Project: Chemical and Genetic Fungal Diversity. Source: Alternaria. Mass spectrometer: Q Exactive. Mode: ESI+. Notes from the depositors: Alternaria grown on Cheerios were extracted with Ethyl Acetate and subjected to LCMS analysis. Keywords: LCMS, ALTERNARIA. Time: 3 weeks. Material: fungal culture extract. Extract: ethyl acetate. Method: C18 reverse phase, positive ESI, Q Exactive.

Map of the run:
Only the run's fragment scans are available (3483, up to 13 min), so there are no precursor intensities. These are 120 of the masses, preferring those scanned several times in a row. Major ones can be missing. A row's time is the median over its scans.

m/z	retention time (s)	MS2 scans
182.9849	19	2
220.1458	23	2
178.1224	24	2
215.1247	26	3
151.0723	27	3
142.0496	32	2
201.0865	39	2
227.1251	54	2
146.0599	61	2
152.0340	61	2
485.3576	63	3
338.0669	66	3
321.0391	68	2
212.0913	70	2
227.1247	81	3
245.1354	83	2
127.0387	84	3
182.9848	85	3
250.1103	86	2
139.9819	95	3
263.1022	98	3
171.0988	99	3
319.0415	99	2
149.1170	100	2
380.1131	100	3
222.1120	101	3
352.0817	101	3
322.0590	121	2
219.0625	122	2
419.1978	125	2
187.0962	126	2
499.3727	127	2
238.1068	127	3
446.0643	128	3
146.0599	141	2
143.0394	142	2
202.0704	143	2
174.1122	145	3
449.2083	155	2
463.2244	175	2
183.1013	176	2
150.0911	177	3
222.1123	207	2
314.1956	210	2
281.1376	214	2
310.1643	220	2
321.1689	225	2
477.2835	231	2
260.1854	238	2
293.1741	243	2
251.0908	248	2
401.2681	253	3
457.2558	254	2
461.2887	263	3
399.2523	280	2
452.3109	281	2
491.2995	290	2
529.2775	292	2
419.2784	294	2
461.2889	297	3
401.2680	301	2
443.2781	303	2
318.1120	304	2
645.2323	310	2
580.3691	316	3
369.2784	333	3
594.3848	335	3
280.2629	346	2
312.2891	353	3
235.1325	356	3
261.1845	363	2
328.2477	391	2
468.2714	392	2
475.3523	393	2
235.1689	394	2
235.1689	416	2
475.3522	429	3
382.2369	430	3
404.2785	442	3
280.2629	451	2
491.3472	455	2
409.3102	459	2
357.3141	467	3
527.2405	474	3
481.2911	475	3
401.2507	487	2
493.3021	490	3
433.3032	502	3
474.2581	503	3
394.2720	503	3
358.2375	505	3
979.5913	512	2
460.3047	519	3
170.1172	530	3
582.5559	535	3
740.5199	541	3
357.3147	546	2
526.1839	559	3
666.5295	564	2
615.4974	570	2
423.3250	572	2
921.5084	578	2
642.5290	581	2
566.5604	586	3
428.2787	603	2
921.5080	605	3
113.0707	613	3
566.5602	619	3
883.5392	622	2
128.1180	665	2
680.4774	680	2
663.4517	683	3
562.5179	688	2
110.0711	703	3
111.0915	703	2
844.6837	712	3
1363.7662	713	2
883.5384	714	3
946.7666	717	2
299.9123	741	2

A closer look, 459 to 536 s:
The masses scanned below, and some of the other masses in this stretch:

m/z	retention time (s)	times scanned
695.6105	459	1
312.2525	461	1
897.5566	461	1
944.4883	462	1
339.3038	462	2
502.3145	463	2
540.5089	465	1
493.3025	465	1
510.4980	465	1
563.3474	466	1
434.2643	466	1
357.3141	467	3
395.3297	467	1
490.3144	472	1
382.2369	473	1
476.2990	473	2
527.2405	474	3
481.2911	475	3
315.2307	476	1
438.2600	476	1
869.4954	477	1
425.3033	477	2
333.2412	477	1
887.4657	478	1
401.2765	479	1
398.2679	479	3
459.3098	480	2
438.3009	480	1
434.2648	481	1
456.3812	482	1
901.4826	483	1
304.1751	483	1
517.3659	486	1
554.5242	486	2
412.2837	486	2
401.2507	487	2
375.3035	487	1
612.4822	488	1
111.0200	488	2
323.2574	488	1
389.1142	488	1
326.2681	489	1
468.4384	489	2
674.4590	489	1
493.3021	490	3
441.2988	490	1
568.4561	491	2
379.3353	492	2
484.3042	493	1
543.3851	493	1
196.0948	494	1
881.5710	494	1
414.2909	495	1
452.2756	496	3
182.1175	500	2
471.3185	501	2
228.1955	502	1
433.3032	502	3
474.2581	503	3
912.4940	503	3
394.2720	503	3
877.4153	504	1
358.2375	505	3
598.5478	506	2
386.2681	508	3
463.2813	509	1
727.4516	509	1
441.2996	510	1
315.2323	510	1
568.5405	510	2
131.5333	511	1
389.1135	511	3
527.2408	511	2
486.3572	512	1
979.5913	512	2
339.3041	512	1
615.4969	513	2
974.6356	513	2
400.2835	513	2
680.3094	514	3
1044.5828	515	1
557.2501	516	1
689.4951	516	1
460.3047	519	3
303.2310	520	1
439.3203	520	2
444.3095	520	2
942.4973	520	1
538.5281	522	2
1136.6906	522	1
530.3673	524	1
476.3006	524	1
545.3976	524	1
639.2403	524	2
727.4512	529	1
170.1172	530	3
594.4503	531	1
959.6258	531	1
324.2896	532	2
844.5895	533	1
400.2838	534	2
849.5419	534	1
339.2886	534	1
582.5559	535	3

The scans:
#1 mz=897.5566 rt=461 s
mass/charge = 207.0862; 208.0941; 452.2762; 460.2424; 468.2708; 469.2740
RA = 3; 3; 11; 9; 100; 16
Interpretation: Ion formula probably C44H82NO17+. The selected precursor is its M+1 isotope peak.

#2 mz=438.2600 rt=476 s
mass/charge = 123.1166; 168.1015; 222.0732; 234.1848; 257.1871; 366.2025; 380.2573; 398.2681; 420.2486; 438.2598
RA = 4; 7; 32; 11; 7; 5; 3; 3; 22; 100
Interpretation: Fragment formulas: 420.2486 C25H35NNaO3+, 222.0732 C9H13NNaO4+. Ion formula probably C25H37NNaO4+.
Candidates for C25H37NO4 [M+Na]+, with the chance of each:
  Bimatoprost, CCNC(=O)CCCC=CCC1C(O)CC(O)C1C=CC(O)CCc1ccccc1: 0.10
  Phomacin D, CC1=CC2C=C(C)C(C)C3C(CC(C)C)NC(=O)C23C(=O)CCC(=O)CC(CO)C1: 0.04
  Salmeterol, OCc1cc(C(O)CNCCCCCCOCCCCc2ccccc2)ccc1O: 0.04
  none of these: 0.82

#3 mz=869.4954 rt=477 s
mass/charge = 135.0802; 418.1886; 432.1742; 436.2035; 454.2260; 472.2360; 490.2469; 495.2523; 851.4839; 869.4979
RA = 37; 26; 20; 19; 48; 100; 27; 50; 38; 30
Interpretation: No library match. No confident formula. Losses from the precursor: H2O to 851.4839. Low-mass fragments fit 135.0802 C9H11O+.

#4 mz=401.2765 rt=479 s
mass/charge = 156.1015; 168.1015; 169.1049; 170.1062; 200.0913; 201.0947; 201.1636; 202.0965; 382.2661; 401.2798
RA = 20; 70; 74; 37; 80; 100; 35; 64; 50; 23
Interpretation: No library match. No confident formula. Low-mass fragments fit 156.1015 C8H14NO2+.

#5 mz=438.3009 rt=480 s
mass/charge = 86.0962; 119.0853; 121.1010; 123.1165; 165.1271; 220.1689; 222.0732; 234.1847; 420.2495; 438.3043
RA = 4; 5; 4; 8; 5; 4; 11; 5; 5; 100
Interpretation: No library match. No confident formula. Low-mass fragments fit 165.1271 C11H17O+, 123.1165 C9H15+, 119.0853 C9H11+, 86.0962 C5H12N+. Possible markers: 86.0962 (leucine or isoleucine immonium).

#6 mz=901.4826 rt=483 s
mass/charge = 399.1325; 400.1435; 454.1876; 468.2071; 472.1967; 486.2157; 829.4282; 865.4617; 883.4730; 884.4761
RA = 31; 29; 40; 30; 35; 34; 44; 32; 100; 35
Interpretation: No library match. No confident formula. Losses from the precursor: H2O to 883.4730, 2 H2O to 865.4617.

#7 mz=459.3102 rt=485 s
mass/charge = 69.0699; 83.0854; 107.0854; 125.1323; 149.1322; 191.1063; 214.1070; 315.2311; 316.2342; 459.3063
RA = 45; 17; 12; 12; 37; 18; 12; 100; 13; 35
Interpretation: [M+H]+ of C28H42O5; a weak lead is Chaxine B, CC(C)C(C)C=CC(C)C1CCC2C(=CC(=O)OC3(C)CCC(O)CC3=O)C(=O)CCC21C or something close to it.
Candidates for C28H42O5 [M+H]+, with the chance of each:
  Chaxine B, CC(C)C(C)C=CC(C)C1CCC2C(=CC(=O)OC3(C)CCC(O)CC3=O)C(=O)CCC21C: 0.41
  CC(C)C(C)C=CC(C)C1CCC2C(=CC(=O)OC3CCC(C)(O)C(=O)C3)C(=O)CCC21C: 0.16
  none of these: 0.43

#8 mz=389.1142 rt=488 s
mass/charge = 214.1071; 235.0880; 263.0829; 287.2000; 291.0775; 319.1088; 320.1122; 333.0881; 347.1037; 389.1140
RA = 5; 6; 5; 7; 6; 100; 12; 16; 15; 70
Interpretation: Likely metal adduct ion.

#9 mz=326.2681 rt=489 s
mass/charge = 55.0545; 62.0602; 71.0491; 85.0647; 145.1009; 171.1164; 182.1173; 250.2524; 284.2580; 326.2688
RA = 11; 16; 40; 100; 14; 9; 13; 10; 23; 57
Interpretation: Fragments: 284.2580 C17H34NO2+, 85.0647 C5H9O+, 71.0491 C4H7O+, 62.0602 C2H8NO+. The ion is C19H36NO3+.

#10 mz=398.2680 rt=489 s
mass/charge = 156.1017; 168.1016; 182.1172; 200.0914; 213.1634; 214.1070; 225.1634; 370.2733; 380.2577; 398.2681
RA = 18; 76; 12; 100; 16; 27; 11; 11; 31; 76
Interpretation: Ion formula probably C25H36NO3+.
Candidates, with the chance of each:
  CC1CC(C)C2C(C=CC(C3(C)OC3C)C2C(=O)C2=C(O)C(C(C)C)N(C)C2=O)C1 as [M+H-H2O]+: 0.14
  CC=C(C)C1C(C)=CC2C=CCC(C)C2C1C(O)=C1C(=O)C(C(C)C)N(C)C1=O as [M+H]+ (in silico): 0.04
  none of these: 0.82

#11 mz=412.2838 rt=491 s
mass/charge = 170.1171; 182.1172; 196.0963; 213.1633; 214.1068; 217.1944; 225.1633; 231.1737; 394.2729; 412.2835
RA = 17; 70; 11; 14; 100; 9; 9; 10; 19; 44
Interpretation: Fragment formulas: 394.2729 C26H36NO2+, 182.1172 C10H16NO2+. The ion is C26H38NO3+.

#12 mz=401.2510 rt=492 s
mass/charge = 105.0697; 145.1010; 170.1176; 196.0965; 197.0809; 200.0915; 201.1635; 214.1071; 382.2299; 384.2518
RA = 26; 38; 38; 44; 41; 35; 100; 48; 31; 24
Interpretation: Ion formula probably C24H34NO4+. The selected precursor is its M+1 isotope peak.

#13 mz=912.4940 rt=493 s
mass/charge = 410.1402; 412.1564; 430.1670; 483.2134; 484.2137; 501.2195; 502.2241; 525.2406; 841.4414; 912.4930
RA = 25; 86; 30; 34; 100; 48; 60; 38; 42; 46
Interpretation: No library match. No confident formula.

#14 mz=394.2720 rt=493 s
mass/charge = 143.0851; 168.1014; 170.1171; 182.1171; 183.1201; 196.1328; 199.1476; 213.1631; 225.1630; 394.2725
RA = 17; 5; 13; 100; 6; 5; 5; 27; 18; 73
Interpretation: Assigned ions: 225.1630 C17H21+, 213.1631 C16H21+, 196.1328 C11H18NO2+, 182.1171 C10H16NO2+, 170.1171 C9H16NO2+, 143.0851 C11H11+. Ion formula probably C26H36NO2+.

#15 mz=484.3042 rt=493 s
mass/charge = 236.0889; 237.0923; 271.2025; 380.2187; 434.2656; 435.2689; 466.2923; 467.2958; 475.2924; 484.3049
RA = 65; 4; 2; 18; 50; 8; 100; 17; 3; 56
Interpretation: Ion formula probably C27H43NNaO5+. Another ion of the same compound would help confirm this.

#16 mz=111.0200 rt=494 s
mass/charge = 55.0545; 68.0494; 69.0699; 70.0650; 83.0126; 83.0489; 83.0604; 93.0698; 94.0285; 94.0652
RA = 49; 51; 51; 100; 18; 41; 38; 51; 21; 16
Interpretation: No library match. No confident formula. Low-mass fragments fit 83.0126 C4H3O2+.

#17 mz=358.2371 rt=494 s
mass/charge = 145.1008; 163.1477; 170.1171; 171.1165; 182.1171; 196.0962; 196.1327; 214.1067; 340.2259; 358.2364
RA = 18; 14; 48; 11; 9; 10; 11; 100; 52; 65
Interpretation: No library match. No confident formula. Losses from the precursor: H2O to 340.2259. Low-mass fragments fit 171.1165 C13H15+, 170.1171 C9H16NO2+, 163.1477 C12H19+, 145.1008 C11H13+.

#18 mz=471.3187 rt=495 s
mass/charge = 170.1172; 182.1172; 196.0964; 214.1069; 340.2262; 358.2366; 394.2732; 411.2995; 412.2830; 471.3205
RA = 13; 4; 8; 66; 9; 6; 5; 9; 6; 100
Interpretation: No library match. No confident formula. Low-mass fragments fit 170.1172 C9H16NO2+.

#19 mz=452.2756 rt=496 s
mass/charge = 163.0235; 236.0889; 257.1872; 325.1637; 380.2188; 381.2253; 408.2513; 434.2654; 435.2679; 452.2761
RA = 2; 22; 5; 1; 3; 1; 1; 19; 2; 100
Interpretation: Assigned ions: 434.2654 C26H37NNaO3+, 257.1872 C16H26NaO+, 236.0889 C10H15NNaO4+. Likely Antibiotic PF 1052, CCC(C)C1C(=O)C(=C(O)C2C3C(C)CC(C)CC3C=CC2C2(C)OC2C)C(=O)N1C or a close isomer (C26H39NO4, [M+Na]+). Class: Pyrrolidines.
Candidates for C26H39NO4 [M+Na]+, with the chance of each:
  Antibiotic PF 1052, CCC(C)C1C(=O)C(=C(O)C2C3C(C)CC(C)CC3C=CC2C2(C)OC2C)C(=O)N1C: 0.35
  C=C(C(C)O)C1C=CC2CC(C)CC(C)C2C1C(O)=C1C(=O)C(C(C)CC)N(C)C1=O: 0.04
  Trichobotrysin A, CCC(C)C1C(=O)C(=C(O)C2C3C(C)CCCC3C=C(C)C2C2(C)OC2C)C(=O)N1C: 0.04
  none of these: 0.57

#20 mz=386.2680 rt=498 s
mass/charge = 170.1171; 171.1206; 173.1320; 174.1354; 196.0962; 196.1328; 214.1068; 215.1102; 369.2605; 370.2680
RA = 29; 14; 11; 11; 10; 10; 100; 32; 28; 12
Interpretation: The ion is C24H36NO3+. A better scan would help confirm this. Some main peaks are unassigned, so the spectrum may be mixed.

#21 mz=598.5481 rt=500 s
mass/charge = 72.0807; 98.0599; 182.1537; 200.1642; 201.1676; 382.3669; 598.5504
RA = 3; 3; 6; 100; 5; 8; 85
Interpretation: Ion formula probably C35H72N3O4+.

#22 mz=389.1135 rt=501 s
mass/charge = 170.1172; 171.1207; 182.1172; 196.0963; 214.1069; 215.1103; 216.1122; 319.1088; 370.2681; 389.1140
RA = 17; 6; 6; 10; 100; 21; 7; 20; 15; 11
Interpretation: Likely metal adduct ion. A better scan would help confirm this.

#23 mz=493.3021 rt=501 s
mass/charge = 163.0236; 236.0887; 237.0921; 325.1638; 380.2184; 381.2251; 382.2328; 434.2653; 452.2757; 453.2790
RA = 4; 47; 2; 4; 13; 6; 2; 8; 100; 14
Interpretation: Ion formula probably C28H42N2NaO4+. Another ion of the same compound would help confirm this.

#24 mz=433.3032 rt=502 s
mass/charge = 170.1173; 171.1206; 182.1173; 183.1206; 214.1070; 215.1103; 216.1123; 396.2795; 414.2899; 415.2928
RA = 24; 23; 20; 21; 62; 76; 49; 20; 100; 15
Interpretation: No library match. No confident formula. Low-mass fragments fit 170.1173 C9H16NO2+.

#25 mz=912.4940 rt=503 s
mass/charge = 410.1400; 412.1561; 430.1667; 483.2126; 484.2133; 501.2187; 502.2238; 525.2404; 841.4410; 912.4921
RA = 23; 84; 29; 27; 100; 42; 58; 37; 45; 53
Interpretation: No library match. No confident formula.

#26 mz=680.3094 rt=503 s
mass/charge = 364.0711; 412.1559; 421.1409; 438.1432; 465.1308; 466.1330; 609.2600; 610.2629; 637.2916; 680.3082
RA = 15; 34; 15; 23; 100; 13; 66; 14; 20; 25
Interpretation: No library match. No confident formula.

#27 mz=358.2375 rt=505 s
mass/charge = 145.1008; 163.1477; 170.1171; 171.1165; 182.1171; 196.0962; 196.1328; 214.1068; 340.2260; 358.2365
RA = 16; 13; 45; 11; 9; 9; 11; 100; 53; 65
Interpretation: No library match. No confident formula. Losses from the precursor: H2O to 340.2260. Low-mass fragments fit 171.1165 C13H15+, 170.1171 C9H16NO2+, 163.1477 C12H19+, 145.1008 C11H13+.

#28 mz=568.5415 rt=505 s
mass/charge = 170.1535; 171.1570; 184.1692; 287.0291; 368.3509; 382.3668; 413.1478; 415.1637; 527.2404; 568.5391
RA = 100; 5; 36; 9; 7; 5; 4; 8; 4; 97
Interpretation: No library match. Tentative formulas, best first: C34H70N3O3+ 0.50. The first would be C34H69N3O3 as [M+H]+. Low-mass fragments fit 170.1535 C10H20NO+.

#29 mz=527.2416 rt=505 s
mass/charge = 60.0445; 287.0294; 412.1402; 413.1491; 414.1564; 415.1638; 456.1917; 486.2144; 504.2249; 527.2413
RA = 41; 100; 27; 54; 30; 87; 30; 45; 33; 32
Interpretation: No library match. No confident formula. Low-mass fragments fit 60.0445 C2H6NO+.

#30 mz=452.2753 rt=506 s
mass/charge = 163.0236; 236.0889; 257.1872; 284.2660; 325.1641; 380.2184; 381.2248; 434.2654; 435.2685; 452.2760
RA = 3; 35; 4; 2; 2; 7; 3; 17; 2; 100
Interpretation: Likely Antibiotic PF 1052, CCC(C)C1C(=O)C(=C(O)C2C3C(C)CC(C)CC3C=CC2C2(C)OC2C)C(=O)N1C or a close isomer (C26H39NO4, [M+Na]+). Class: Pyrrolidines.
Candidates for C26H39NO4 [M+Na]+, with the chance of each:
  Antibiotic PF 1052, CCC(C)C1C(=O)C(=C(O)C2C3C(C)CC(C)CC3C=CC2C2(C)OC2C)C(=O)N1C: 0.34
  C=C(C(C)O)C1C=CC2CC(C)CC(C)C2C1C(O)=C1C(=O)C(C(C)CC)N(C)C1=O: 0.04
  Trichobotrysin A, CCC(C)C1C(=O)C(=C(O)C2C3C(C)CCCC3C=C(C)C2C2(C)OC2C)C(=O)N1C: 0.04
  none of these: 0.58

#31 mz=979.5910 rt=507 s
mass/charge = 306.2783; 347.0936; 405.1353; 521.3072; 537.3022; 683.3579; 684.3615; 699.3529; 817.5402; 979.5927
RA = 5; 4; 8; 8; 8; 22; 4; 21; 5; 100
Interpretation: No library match. No confident formula. Losses from the precursor: C6H10O5 to 817.5402.

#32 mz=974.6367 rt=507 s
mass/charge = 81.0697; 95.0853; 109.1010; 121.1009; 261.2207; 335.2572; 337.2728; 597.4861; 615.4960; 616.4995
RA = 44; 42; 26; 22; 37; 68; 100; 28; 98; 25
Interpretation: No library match. No confident formula. Low-mass fragments fit 109.1010 C8H13+, 95.0853 C7H11+, 81.0697 C6H9+.

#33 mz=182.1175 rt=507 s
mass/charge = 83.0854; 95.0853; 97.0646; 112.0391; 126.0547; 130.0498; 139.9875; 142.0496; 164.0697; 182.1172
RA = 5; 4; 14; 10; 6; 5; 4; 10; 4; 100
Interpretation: The ion is C10H16NO2+.

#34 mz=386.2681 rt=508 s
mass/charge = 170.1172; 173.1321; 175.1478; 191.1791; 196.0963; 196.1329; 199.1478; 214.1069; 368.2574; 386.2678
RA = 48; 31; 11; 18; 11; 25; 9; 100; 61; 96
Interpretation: Likely formula C24H35NO3 ([M+H]+, ion C24H36NO3+).

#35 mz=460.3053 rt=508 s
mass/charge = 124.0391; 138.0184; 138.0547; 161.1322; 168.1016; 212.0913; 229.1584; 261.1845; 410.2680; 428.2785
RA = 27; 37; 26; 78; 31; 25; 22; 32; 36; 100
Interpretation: Likely formula C27H41NO5 ([M+H]+, ion C27H42NO5+).

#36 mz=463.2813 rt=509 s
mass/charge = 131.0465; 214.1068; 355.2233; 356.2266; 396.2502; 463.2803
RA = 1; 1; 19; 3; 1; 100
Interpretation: Assigned ions: 355.2233 C21H32NaO3+, 131.0465 C7H8NaO+. Likely formula C28H40O4 ([M+Na]+, ion C28H40NaO4+).
Candidates for C28H40O4 [M+Na]+, with the chance of each:
  Jiangxienone, CC(C)C(C)C=CC(C)C1CCC2C(=CC(=O)OC3(C)CCC=CC3=O)C(=O)CCC21C: 0.48
  none of these: 0.52

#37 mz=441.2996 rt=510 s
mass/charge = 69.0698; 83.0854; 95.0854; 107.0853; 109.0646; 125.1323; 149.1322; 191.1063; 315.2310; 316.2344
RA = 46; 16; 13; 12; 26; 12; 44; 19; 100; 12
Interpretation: Comes out with scan 36, and together they fit one molecule, C28H40O4, as [M+Na]+ there and [M+H]+ here. So this ion is probably C28H41O4+.
Candidates for C28H40O4 [M+H]+, with the chance of each:
  Jiangxienone, CC(C)C(C)C=CC(C)C1CCC2C(=CC(=O)OC3(C)CCC=CC3=O)C(=O)CCC21C: 0.17
  none of these: 0.83

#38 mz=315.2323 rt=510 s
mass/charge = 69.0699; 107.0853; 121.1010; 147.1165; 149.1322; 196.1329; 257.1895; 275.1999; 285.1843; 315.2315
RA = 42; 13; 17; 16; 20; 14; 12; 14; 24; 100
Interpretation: Peaks explained: 285.1843 C19H25O2+, 149.1322 C11H17+, 147.1165 C11H15+, 69.0699 C5H9+. Ion formula probably C21H31O2+.

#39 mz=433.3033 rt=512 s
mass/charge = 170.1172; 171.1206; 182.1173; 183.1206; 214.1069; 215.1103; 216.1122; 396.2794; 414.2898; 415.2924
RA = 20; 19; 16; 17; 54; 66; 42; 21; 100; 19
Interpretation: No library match. No confident formula. Low-mass fragments fit 170.1172 C9H16NO2+.

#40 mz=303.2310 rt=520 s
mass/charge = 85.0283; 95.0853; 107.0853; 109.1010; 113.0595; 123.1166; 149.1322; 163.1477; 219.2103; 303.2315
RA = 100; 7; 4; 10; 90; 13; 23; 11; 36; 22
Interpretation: The ion is C20H31O2+.

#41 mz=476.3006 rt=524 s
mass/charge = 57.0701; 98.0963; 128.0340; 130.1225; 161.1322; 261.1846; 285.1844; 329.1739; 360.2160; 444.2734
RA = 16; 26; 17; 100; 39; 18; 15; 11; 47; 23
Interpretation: Likely formula C27H41NO6 ([M+H]+, ion C27H42NO6+).

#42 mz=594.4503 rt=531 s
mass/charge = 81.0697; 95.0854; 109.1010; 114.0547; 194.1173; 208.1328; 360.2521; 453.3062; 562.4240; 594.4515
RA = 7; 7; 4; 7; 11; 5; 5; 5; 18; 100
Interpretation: Fragments: 562.4240 C37H56NO3+, 208.1328 C12H18NO2+, 194.1173 C11H16NO2+, 114.0547 C5H8NO2+, 95.0854 C7H11+, 81.0697 C6H9+. Ion formula probably C38H60NO4+.

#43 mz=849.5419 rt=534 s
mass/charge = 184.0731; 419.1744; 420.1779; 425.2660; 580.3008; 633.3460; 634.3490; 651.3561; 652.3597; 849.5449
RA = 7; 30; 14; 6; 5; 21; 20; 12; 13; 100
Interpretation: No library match. No confident formula.

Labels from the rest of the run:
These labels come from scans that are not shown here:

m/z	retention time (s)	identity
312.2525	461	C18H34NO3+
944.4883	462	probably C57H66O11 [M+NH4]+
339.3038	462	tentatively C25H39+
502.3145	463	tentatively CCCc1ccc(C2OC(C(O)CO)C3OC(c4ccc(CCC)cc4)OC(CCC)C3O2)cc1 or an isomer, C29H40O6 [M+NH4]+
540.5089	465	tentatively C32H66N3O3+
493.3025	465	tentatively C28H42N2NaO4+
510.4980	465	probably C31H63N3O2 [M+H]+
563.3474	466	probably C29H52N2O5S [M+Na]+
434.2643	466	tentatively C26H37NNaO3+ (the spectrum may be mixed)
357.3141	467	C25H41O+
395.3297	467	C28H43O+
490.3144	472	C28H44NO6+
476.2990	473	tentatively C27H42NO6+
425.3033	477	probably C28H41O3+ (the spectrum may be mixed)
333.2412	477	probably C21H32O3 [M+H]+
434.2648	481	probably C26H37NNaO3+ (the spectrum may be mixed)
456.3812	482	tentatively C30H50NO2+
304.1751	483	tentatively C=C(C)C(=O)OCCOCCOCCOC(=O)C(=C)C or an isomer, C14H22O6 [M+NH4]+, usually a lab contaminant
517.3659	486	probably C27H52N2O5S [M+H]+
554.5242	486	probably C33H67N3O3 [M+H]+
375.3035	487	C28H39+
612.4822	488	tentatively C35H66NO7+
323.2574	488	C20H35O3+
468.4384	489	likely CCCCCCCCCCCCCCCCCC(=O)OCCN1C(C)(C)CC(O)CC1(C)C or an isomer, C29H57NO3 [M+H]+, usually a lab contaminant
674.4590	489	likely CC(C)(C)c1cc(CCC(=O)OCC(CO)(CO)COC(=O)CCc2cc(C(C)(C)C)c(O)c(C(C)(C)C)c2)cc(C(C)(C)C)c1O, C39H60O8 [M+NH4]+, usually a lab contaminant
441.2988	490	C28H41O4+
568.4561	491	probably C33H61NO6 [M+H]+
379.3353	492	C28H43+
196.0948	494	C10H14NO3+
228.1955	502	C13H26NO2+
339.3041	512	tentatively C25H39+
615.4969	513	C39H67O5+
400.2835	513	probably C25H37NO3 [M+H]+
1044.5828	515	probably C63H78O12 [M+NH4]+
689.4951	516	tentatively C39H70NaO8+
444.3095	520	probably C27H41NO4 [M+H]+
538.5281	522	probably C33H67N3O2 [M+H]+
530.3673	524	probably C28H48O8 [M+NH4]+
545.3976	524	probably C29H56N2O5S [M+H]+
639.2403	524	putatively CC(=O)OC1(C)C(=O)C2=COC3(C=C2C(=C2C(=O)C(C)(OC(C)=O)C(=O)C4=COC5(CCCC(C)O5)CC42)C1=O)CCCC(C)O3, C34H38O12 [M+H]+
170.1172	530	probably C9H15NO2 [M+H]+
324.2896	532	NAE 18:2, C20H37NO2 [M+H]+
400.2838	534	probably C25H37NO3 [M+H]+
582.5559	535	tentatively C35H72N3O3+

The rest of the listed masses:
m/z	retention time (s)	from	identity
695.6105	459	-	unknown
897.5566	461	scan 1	perhaps an isotope peak of C44H82NO17+
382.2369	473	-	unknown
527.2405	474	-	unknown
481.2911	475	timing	probably [M+Na]+ of the molecule that gives 459.3098 (tentatively Chaxine B or an isomer)
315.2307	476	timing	probably [M+H-H2O]+ of the molecule that gives 333.2412 (C21H32O3)
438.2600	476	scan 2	tentatively C25H37NNaO4+
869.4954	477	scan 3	unknown
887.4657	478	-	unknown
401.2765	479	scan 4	unknown
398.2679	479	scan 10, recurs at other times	tentatively C25H36NO3+ (perhaps background, or a peak's tail)
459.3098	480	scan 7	tentatively Chaxine B or an isomer, C28H42O5 [M+H]+
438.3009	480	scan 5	unknown
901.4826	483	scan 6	unknown
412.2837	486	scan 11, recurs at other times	C26H38NO3+ (perhaps background, or a peak's tail)
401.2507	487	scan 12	perhaps an isotope peak of C24H34NO4+
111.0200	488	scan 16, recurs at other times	unknown (perhaps background, or a peak's tail)
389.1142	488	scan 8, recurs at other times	probably a metal adduct ion (perhaps background, or a peak's tail)
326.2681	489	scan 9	C19H36NO3+
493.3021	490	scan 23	tentatively C28H42N2NaO4+
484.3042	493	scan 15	tentatively C27H43NNaO5+
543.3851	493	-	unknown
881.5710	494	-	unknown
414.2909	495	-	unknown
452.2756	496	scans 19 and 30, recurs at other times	likely Antibiotic PF 1052 or an isomer, C26H39NO4 [M+Na]+ (perhaps background, or a peak's tail)
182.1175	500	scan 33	C10H16NO2+
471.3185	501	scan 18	unknown
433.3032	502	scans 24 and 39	unknown
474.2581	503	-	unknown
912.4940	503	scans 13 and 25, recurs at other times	unknown (perhaps background, or a peak's tail)
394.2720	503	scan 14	tentatively C26H36NO2+
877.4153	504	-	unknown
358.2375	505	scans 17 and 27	unknown
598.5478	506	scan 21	tentatively C35H72N3O4+
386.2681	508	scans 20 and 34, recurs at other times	probably C24H35NO3 [M+H]+ (perhaps background, or a peak's tail)
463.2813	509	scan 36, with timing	probably [M+Na]+ of the molecule that gives 441.2996 (C28H40O4)
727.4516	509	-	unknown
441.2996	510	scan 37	probably C28H40O4 [M+H]+
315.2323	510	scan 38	tentatively C21H31O2+
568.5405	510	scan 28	unknown
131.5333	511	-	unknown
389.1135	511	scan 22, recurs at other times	probably a metal adduct ion (perhaps background, or a peak's tail)
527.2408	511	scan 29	unknown
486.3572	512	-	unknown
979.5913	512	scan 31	unknown
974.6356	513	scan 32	unknown
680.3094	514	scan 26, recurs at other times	unknown (perhaps background, or a peak's tail)
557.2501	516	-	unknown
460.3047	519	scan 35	probably C27H41NO5 [M+H]+
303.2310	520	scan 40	C20H31O2+
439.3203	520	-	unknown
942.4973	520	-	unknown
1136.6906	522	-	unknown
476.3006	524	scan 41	probably C27H41NO6 [M+H]+
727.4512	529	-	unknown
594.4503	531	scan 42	tentatively C38H60NO4+
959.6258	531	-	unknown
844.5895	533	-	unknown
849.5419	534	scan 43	unknown
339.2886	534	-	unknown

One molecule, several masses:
- At 477 s, 2 masses probably come from one molecule, C21H32O3: 333.2412 [M+H]+ and 315.2307 [M+H-H2O]+.
- At 480 s, 2 masses probably come from one molecule, tentatively Chaxine B or an isomer (C28H42O5): 459.3098 [M+H]+ and 481.2911 [M+Na]+.
- At 510 s, 2 masses probably come from one molecule, C28H40O4: 441.2996 [M+H]+ and 463.2813 [M+Na]+.